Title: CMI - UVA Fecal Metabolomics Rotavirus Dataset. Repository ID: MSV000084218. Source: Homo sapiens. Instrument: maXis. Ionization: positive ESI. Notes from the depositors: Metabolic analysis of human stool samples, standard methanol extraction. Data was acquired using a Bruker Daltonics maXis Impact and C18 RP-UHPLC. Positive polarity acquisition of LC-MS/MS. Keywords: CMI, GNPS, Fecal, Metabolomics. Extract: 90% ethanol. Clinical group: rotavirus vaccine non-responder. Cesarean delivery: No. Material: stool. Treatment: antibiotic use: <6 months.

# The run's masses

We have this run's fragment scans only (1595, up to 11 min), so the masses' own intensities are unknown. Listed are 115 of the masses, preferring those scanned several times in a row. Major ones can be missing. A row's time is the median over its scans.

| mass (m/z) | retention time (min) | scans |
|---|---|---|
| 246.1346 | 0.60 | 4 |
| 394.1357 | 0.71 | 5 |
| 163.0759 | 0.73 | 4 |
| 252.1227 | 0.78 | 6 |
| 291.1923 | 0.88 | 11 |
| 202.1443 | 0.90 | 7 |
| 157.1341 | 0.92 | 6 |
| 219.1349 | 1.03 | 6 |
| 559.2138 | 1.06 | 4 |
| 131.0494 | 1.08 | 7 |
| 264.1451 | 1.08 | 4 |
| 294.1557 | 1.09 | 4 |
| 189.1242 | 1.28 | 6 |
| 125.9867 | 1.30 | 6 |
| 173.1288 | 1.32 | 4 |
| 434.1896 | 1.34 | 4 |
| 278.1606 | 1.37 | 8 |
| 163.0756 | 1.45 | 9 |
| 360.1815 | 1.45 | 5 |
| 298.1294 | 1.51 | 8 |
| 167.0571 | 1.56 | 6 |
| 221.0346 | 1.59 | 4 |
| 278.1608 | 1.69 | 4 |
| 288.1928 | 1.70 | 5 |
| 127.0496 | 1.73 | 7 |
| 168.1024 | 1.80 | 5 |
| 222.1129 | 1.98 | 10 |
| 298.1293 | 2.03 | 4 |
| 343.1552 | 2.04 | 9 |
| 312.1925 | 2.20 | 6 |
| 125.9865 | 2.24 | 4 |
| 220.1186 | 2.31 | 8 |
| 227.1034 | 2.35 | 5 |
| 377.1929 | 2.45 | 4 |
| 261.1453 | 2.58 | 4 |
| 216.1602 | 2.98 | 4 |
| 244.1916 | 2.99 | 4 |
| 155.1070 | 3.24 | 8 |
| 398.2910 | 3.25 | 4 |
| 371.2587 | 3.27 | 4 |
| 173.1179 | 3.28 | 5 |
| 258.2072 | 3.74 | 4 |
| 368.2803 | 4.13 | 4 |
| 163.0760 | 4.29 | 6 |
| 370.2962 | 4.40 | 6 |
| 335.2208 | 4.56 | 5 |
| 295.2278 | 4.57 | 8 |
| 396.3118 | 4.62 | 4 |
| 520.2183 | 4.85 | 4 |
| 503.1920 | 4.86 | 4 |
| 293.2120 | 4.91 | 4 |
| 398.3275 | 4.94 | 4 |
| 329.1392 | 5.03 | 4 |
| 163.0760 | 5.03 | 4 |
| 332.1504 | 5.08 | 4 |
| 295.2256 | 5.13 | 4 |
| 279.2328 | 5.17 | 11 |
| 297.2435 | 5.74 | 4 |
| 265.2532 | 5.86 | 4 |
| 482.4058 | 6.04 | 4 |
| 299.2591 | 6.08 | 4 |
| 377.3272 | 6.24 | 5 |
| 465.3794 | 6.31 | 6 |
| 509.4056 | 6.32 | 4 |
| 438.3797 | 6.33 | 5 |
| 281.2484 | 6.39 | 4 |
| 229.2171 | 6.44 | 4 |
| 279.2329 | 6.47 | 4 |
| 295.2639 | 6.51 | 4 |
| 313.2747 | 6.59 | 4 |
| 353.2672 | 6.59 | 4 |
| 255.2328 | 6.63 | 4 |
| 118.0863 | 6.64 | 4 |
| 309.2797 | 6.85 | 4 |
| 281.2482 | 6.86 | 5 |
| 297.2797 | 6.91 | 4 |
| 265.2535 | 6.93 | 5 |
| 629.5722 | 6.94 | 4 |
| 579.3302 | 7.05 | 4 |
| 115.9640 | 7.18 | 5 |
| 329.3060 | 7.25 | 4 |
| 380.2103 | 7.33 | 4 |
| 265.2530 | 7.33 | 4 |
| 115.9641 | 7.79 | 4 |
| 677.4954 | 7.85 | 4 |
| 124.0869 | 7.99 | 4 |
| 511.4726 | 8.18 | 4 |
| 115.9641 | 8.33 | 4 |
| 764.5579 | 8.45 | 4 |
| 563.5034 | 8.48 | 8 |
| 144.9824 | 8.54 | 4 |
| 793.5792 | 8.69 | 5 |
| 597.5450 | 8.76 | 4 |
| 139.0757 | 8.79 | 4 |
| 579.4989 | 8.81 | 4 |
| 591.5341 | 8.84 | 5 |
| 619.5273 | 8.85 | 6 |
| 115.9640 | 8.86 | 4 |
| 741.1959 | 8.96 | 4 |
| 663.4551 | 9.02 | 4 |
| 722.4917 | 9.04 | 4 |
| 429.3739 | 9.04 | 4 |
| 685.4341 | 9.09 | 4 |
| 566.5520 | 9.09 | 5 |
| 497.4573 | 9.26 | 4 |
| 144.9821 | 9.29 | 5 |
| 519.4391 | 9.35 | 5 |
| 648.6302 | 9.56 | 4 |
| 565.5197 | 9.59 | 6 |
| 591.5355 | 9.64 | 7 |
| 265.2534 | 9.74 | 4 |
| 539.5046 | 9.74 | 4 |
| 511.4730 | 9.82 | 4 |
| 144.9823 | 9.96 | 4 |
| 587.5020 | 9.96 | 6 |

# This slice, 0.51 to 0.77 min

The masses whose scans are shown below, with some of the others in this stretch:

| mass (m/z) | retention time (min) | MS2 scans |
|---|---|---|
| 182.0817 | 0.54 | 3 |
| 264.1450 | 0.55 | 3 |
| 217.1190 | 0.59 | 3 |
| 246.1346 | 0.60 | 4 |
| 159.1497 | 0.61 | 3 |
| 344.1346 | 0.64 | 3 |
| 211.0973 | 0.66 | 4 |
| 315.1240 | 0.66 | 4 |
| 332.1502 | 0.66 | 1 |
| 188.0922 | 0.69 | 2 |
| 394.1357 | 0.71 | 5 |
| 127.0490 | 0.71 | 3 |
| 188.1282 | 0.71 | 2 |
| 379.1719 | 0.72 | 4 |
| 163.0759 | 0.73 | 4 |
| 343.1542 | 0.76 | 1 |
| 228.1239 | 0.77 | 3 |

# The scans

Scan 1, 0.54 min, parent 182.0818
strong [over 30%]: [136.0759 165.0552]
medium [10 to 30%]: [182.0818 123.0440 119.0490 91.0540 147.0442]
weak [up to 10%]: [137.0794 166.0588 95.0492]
Tyrosine, C9H11NO3, [M+H]+, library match (level 2). SMILES NC(Cc1ccc(O)cc1)C(=O)O

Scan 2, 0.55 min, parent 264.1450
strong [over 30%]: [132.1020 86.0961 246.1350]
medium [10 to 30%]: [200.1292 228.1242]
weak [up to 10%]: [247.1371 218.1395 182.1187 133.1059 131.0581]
Likely formula C11H21NO6 ([M+H]+, ion C11H22NO6+).
Candidates for C11H21NO6 [M+H]+, with the chance of each:
CC(C)CC(NCC(=O)C(O)C(O)CO)C(=O)O (0.08)
CC(C)CC(NC1OC(CO)C(O)C1O)C(=O)O (in silico) (0.03)
CC(C)CC(NC(=O)CC(O)C(O)CO)C(=O)O (in silico) (0.03)
none of these (0.86)

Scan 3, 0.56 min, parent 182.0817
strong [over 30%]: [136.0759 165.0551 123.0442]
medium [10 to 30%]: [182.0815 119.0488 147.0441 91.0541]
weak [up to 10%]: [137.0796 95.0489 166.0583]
Composition C9H12NO3+; not identified further.

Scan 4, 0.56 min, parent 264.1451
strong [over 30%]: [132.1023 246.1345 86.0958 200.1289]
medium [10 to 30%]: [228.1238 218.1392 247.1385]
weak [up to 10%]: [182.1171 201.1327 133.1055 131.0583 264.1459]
Likely formula C11H21NO6 ([M+H]+, ion C11H22NO6+).
Candidates for C11H21NO6 [M+H]+, with the chance of each:
CC(C)CC(NCC(=O)C(O)C(O)CO)C(=O)O (0.08)
CC(C)CC(NC1OC(CO)C(O)C1O)C(=O)O (in silico) (0.03)
CC(C)CC(NC(=O)CC(O)C(O)CO)C(=O)O (in silico) (0.03)
none of these (0.86)

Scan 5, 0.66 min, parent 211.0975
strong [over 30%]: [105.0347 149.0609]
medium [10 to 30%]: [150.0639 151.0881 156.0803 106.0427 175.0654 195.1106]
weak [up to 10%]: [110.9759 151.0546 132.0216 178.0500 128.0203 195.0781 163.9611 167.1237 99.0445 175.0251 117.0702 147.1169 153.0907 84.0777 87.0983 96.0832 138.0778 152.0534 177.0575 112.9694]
Assigned ions: 153.0907 C9H13O2+, 149.0609 C9H9O2+, 117.0702 C9H9+, 99.0445 C5H7O2+. Ion formula probably C11H15O4+.

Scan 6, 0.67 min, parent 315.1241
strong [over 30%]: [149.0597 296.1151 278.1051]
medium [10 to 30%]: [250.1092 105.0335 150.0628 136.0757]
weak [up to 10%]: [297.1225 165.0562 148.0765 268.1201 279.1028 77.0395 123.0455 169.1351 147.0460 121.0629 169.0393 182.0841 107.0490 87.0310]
Composition C18H19O5+; not identified further. A better scan would help confirm this. Much of the strong signal is not assigned to this ion.

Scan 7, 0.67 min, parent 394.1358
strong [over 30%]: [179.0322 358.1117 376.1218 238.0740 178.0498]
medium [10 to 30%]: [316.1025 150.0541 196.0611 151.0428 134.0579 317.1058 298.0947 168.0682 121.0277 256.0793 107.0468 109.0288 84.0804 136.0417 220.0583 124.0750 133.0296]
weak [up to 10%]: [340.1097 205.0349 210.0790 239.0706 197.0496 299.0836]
Composition C15H24NO11+; not identified further. A better scan would help confirm this.

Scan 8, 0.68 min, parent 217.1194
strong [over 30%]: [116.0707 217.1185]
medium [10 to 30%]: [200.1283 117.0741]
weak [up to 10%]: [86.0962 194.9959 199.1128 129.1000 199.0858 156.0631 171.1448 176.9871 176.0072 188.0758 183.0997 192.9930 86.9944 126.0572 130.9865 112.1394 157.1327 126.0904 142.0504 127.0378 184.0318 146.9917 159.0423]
Likely formula C9H16N2O4 ([M+H]+, ion C9H17N2O4+).
Candidates for C9H16N2O4 [M+H]+, with the chance of each:
2,5-Bis(acetylamino)pentanoic acid, CC(=O)NCCCC(NC(C)=O)C(=O)O (0.10)
none of these (0.90)

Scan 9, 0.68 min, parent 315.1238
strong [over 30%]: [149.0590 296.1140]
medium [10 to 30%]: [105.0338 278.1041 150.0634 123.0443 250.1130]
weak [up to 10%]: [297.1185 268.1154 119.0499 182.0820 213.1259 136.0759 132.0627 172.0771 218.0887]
Likely formula C18H18O5 ([M+H]+, ion C18H19O5+). A better scan would help confirm this.
Candidates for C18H18O5 [M+H]+, with the chance of each:
Diethylene glycol dibenzoate, O=C(OCCOCCOC(=O)c1ccccc1)c1ccccc1 (0.31)
none of these (0.69)

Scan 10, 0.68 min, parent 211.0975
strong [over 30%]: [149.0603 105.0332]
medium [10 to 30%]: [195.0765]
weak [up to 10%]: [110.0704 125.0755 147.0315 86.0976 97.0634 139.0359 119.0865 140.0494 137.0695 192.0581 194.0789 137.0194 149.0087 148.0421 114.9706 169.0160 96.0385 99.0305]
Assigned ions: 149.0603 C9H9O2+, 119.0865 C9H11+, 105.0332 C7H5O+. Likely formula C11H14O4 ([M+H]+, ion C11H15O4+).
Candidates for C11H14O4 [M+H]+, with the chance of each:
2-(2-Hydroxyethoxy)ethyl benzoate, O=C(OCCOCCO)c1ccccc1 (0.32)
2-(methoxymethoxy)ethyl benzoate, COCOCCOC(=O)c1ccccc1 (0.05)
none of these (0.63)

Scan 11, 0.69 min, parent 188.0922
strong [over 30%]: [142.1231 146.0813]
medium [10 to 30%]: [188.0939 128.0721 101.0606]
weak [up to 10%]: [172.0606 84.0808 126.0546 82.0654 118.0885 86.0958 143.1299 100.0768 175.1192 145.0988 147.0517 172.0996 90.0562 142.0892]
Composition C8H14NO4+; not identified further. A better scan would help confirm this.

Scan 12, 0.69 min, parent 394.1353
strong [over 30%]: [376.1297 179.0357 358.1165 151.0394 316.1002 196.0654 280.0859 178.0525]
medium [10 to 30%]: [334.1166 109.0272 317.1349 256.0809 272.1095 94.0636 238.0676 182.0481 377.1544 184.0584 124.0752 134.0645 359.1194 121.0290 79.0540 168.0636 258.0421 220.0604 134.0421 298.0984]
Composition C15H24NO11+; not identified further. A better scan would help confirm this.

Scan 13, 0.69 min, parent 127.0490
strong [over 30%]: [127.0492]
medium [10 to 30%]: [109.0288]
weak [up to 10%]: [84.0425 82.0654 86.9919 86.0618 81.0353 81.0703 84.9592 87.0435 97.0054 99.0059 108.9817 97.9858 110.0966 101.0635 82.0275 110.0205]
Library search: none. No formula scored well. Mass differences fit HNCO to 84.0425, CH3NO to 82.0275.

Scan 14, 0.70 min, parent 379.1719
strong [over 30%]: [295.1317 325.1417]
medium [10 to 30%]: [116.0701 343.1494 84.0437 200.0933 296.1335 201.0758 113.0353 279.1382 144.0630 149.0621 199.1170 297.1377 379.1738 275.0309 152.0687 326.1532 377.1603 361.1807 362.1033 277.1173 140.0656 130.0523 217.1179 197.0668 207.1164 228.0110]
Ion formula probably C15H27N2O9+. A better scan would help confirm this.

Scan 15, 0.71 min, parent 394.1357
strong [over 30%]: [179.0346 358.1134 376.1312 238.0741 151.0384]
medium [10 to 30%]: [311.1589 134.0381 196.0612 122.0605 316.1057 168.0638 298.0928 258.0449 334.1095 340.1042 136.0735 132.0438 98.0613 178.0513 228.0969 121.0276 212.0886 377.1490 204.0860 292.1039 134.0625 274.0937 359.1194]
Ion formula probably C15H24NO11+.

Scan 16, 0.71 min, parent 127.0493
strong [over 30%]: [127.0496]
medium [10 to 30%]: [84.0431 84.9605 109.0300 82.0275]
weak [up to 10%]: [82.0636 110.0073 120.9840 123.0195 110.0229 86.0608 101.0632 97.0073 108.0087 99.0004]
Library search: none. No formula scored well. Mass differences fit NH3 to 110.0229, HNCO to 84.0431, CH3NO to 82.0275.

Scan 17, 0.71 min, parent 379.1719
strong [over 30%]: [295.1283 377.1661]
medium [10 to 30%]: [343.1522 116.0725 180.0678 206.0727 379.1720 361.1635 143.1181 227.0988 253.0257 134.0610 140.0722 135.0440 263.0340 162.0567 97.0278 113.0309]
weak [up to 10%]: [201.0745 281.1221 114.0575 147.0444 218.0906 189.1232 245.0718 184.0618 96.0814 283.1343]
Ion formula probably C15H27N2O9+.

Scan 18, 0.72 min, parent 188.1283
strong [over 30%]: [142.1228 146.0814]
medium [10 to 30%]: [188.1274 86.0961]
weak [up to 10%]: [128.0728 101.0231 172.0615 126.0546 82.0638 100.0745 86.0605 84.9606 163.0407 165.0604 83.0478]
Likely formula C9H17NO3 ([M+H]+, ion C9H18NO3+).

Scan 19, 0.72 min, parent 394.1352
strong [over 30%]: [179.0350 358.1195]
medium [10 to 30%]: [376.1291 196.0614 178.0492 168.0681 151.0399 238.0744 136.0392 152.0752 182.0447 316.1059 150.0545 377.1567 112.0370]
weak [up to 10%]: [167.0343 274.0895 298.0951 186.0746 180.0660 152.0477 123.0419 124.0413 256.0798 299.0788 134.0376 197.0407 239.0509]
[M+H]+ of C15H23NO11; a weak lead is CC(=O)NC1C(O)CC(O)(C(=O)O)OC1C(OC(C)=O)C(O)COC(C)=O or something close to it. A better scan would help confirm this.
Candidates for C15H23NO11 [M+H]+, with the chance of each:
CC(=O)NC1C(O)CC(O)(C(=O)O)OC1C(OC(C)=O)C(O)COC(C)=O (0.33)
CC(=O)NC1C(O)CC(O)(C(=O)O)OC1C(O)C(COC(C)=O)OC(C)=O (0.13)
CC(=O)NC(C(O)CC(=O)C(=O)O)C(O)C(OC(C)=O)C(O)COC(C)=O (0.05)
CC(=O)NC(C(O)CC(=O)C(=O)O)C(O)C(O)C(COC(C)=O)OC(C)=O (0.03)
none of these (0.46)

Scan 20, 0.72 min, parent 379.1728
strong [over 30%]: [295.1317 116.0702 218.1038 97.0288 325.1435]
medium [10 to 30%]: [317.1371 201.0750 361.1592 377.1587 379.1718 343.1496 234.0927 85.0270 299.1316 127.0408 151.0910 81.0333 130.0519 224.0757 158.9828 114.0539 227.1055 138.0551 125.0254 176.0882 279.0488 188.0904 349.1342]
Ion formula probably C15H27N2O9+. A better scan would help confirm this.

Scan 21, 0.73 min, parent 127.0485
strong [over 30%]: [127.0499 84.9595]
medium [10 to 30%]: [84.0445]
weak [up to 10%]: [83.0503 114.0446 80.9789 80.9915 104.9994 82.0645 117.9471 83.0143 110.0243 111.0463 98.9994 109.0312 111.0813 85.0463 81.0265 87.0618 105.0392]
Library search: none. No formula scored well. Small ions: 84.0445 C4H6NO+.

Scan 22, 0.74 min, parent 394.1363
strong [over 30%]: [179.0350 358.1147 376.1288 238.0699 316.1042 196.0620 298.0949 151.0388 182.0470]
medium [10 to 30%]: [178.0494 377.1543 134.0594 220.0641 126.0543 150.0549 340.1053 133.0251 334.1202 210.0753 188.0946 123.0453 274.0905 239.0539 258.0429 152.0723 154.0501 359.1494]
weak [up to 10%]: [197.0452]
Ion formula probably C15H24NO11+. A better scan would help confirm this.

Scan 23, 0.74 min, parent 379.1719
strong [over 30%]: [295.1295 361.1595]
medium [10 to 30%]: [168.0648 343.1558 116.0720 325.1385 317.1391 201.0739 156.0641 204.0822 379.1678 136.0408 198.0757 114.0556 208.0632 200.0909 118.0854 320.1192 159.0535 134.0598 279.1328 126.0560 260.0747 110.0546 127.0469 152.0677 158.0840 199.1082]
Ion formula probably C15H27N2O9+. A better scan would help confirm this.
Candidates for C15H26N2O9 [M+H]+, with the chance of each:
CC(=O)NC(C(C)O)C1OC(O)(C(=O)O)CC(O)C1NC(=O)CC(C)O (0.10)
CC(=O)NC1C(O)CC(O)(C(=O)NCC(C)C=O)OC1C(O)C(O)CO (0.10)
CC(=O)NC1C(O)CC(O)(C(=O)O)OC1C(NC(=O)CC(C)O)C(C)O (0.04)
CC(=O)NC1C(O)CC(O)(C(=O)O)OC1C(NC(=O)CCCO)C(C)O (0.03)
none of these (0.73)

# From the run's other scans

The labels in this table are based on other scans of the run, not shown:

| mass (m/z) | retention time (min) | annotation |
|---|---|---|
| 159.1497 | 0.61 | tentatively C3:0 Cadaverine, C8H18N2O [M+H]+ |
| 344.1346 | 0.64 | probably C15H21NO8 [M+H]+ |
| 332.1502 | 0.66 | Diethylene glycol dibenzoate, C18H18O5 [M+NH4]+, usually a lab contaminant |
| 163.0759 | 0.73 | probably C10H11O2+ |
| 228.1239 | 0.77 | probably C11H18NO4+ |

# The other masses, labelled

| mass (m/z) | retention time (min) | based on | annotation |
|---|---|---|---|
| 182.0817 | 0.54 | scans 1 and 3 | putatively Tyrosine, C9H11NO3 [M+H]+ |
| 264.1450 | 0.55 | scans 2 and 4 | probably C11H21NO6 [M+H]+ |
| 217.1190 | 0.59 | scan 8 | probably C9H16N2O4 [M+H]+ |
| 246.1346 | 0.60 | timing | probably [M+H-H2O]+ of the molecule that gives 264.1450 (C11H21NO6) |
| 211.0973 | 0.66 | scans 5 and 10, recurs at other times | probably C11H14O4 [M+H]+ (perhaps background, or a peak's tail) |
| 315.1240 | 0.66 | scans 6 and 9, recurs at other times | probably C18H18O5 [M+H]+ (perhaps background, or a peak's tail) |
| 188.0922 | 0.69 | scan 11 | probably C8H14NO4+ |
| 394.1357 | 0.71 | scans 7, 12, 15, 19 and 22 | tentatively CC(=O)NC1C(O)CC(O)(C(=O)O)OC1C(OC(C)=O)C(O)COC(C)=O or an isomer, C15H23NO11 [M+H]+ |
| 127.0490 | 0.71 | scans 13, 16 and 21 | unassigned |
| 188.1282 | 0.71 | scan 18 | probably C9H17NO3 [M+H]+ |
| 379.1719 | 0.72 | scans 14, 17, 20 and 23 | tentatively C15H27N2O9+ |
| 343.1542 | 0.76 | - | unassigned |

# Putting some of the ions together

- At 0.55 min, 2 masses probably come from one molecule, C11H21NO6: 264.1450 [M+H]+ and 246.1346 [M+H-H2O]+.